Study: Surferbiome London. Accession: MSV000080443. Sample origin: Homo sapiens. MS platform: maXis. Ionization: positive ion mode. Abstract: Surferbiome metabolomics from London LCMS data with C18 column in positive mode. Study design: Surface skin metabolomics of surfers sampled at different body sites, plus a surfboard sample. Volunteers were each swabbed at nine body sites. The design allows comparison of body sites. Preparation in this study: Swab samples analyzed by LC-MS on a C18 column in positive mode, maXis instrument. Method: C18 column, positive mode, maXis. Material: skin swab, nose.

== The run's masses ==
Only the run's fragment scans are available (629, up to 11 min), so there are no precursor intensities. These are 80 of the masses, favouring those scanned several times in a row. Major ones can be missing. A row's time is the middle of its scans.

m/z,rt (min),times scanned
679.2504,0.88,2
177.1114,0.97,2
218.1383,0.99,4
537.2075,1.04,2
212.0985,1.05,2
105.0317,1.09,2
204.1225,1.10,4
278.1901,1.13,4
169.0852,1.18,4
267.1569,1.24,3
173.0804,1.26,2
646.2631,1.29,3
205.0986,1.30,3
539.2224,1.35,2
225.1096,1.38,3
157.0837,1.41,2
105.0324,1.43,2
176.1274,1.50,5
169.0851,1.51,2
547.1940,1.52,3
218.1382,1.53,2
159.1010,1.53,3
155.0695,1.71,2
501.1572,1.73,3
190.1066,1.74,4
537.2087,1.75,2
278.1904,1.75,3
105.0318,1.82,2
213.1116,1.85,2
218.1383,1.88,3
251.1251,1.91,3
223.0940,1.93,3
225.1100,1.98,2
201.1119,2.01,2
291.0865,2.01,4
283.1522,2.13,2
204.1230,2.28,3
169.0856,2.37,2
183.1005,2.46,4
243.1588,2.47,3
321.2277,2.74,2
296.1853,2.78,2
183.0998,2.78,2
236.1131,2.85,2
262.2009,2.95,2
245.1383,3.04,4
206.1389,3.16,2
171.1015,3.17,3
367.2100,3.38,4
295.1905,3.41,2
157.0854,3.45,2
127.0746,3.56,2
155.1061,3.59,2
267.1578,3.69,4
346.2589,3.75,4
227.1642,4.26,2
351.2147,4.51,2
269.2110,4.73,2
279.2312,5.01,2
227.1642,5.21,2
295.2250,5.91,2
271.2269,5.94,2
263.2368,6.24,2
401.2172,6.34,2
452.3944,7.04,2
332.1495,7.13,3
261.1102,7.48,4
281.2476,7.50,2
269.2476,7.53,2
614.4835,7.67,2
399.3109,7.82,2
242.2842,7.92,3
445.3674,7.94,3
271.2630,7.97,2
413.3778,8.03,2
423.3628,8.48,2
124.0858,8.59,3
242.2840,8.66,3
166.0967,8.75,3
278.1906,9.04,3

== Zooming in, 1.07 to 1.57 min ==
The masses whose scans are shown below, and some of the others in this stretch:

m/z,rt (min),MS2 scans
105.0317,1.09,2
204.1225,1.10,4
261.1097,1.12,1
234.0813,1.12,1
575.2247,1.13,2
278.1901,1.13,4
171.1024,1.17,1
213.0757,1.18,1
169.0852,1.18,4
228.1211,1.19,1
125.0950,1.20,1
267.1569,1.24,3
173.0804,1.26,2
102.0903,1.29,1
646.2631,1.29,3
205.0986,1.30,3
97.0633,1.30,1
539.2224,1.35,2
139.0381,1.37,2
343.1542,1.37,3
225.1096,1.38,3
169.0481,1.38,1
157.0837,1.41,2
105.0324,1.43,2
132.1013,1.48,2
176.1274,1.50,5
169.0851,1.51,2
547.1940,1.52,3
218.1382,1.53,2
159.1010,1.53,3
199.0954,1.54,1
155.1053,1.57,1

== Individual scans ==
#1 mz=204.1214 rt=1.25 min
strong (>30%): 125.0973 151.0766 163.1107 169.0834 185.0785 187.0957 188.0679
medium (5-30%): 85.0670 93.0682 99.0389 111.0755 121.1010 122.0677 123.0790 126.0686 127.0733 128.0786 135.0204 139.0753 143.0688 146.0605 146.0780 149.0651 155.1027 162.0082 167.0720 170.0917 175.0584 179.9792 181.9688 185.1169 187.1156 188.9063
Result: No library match. No formula scored well. Precursor loses H2O + NH3 to 169.0834.

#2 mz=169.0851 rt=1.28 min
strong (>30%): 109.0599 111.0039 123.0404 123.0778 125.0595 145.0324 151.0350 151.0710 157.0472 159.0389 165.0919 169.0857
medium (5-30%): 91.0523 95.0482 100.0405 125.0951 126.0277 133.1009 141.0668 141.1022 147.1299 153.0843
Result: Best ion formula, uncertain: C9H13O3+. This scan alone may not settle the call. Much of the strong signal is not assigned to this ion.

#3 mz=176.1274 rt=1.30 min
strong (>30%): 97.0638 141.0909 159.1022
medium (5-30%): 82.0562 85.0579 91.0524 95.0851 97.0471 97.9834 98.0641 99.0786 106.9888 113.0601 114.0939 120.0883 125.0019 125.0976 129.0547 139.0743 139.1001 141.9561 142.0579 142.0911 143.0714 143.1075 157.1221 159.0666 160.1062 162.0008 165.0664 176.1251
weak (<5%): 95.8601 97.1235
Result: Best ion formula, uncertain: C8H18NO3+. Much of the strong signal is not assigned to this ion.

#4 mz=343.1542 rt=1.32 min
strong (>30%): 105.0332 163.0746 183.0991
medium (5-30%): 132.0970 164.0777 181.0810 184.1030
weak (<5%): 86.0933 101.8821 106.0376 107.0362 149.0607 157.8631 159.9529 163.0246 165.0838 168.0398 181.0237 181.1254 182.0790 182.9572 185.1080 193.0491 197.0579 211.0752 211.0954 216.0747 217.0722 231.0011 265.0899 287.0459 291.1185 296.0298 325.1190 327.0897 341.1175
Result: [M+H]+ of C20H22O5; a weak lead is Di(propylene glycol) dibenzoate, CC(COCC(C)OC(=O)c1ccccc1)OC(=O)c1ccccc1 or something close to it.
Annotated peaks:
- 211.0954 C11H15O4+
- 163.0746 C10H11O2+
- 105.0332 C7H5O+
Candidates for C20H22O5 [M+H]+, with the chance of each:
- Di(propylene glycol) dibenzoate, CC(COCC(C)OC(=O)c1ccccc1)OC(=O)c1ccccc1 0.30
- 2-(2-benzoyloxypropoxy)propyl benzoate, CC(COC(=O)c1ccccc1)OCC(C)OC(=O)c1ccccc1 0.20
- 3-(3-benzoyloxypropoxy)propyl benzoate, O=C(OCCCOCCCOC(=O)c1ccccc1)c1ccccc1 0.10
- 3-(2-benzoyloxypropoxy)propyl benzoate, CC(COCCCOC(=O)c1ccccc1)OC(=O)c1ccccc1 0.04
- something else 0.36

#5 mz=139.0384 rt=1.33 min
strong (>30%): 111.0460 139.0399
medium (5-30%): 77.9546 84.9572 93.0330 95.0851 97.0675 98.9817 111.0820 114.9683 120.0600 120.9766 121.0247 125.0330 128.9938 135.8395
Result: Best ion formula, uncertain: C7H7O3+. This scan alone may not settle the call.

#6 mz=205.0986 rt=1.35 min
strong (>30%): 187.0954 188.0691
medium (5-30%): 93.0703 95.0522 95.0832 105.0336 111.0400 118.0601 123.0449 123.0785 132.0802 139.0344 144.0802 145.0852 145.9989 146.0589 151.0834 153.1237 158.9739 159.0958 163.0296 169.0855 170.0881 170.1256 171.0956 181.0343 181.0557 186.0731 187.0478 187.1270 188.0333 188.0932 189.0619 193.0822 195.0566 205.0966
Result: Best ion formula, uncertain: C11H13N2O2+. Much of the strong signal is not assigned to this ion.

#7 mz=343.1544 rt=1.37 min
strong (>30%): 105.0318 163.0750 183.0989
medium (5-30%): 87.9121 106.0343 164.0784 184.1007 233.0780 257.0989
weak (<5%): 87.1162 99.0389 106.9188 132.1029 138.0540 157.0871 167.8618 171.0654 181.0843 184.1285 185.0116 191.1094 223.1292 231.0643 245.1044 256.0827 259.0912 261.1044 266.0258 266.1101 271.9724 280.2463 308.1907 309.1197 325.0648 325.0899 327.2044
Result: [M+H]+ of C20H22O5; a weak lead is Di(propylene glycol) dibenzoate, CC(COCC(C)OC(=O)c1ccccc1)OC(=O)c1ccccc1 or something close to it. Much of the strong signal is not assigned to this ion.

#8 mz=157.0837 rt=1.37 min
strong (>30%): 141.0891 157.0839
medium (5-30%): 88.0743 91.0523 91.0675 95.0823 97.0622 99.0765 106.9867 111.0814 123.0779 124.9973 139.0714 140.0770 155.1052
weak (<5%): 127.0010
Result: Best ion formula, uncertain: C6H14NaO3+.

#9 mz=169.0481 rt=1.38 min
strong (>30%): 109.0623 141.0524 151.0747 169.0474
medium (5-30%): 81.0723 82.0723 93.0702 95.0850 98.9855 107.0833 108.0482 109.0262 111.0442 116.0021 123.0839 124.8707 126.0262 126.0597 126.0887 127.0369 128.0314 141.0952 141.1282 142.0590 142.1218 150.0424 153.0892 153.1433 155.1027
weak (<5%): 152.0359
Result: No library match. No formula scored well. Precursor loses CO to 141.0524, C2H2O to 127.0369, C2H4O2 to 109.0262. Small ions: 111.0442 C6H7O2+, 93.0702 C7H9+.

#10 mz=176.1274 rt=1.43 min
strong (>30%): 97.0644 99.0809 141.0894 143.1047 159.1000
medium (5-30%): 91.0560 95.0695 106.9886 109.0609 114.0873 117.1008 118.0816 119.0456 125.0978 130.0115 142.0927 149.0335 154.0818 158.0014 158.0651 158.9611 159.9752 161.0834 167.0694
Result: The ion is C8H18NO3+. This scan alone may not settle the call. Much of the strong signal is not assigned to this ion.

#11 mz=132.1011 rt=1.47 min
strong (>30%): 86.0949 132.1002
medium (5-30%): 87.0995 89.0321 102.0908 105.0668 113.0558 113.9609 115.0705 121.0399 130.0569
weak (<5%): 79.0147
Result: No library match. No formula scored well. Precursor loses CH2O to 102.0908, CH2O2 to 86.0949.

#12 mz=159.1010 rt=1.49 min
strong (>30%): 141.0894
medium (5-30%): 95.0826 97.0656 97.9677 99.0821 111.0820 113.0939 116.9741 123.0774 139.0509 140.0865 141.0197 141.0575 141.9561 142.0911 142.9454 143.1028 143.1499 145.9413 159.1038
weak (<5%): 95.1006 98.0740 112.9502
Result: Best ion formula, uncertain: C8H15O3+. This scan alone may not settle the call.
Annotated peaks:
- 141.0894 C8H13O2+

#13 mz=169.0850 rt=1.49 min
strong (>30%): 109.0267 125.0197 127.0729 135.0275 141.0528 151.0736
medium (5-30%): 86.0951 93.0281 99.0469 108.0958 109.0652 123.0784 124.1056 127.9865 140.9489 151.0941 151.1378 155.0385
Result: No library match. No formula scored well. Precursor loses H2O to 151.0736, C2H4 to 141.0528, C2H2O to 127.0729, CH2O2 to 123.0784. Small ions: 109.0652 C7H9O+.

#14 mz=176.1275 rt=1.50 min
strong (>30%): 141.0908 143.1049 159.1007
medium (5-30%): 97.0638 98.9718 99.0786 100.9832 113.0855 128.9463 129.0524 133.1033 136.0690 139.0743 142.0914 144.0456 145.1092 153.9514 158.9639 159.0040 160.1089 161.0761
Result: Best ion formula, uncertain: C8H18NO3+.

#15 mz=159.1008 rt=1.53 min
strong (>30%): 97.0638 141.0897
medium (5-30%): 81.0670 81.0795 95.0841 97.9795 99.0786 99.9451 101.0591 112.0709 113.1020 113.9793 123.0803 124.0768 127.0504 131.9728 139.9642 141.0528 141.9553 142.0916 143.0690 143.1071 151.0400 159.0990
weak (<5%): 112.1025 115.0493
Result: The ion is C8H15O3+. This scan alone may not settle the call.

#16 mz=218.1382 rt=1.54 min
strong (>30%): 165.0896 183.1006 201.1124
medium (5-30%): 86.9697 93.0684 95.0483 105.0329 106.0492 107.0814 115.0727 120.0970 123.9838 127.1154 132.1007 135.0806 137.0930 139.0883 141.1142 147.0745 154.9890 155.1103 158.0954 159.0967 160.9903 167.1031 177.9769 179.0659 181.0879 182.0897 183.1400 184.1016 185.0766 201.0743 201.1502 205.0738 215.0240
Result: The ion is C10H20NO4+. Much of the strong signal is not assigned to this ion.

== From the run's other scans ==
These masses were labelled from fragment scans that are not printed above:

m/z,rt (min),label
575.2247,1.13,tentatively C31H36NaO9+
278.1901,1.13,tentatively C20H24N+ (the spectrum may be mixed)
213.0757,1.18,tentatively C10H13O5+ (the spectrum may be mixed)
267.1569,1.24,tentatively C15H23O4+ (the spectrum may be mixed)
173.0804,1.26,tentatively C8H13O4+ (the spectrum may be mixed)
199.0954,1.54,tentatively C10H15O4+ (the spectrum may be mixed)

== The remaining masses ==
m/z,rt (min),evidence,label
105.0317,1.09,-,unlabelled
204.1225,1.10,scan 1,unlabelled
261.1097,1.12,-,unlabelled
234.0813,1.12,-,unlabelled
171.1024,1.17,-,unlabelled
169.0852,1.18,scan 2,tentatively C9H13O3+ (the spectrum may be mixed)
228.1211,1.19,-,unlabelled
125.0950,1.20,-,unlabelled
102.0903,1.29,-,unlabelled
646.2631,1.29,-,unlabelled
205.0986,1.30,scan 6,tentatively C11H13N2O2+ (the spectrum may be mixed)
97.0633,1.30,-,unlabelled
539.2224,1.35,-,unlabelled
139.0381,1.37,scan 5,tentatively C7H7O3+
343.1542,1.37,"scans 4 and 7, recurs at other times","tentatively Di(propylene glycol) dibenzoate or an isomer, C20H22O5 [M+H]+, usually a lab contaminant (perhaps background, or a peak's tail)"
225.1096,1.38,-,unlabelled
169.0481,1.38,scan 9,unlabelled
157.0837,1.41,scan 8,tentatively C6H14NaO3+
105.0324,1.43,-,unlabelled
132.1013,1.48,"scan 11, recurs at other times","unlabelled (perhaps background, or a peak's tail)"
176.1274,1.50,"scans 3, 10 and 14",tentatively C8H18NO3+ (the spectrum may be mixed)
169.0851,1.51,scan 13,unlabelled
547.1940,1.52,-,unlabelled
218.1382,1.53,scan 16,probably C10H20NO4+ (the spectrum may be mixed)
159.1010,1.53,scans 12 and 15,tentatively C8H15O3+
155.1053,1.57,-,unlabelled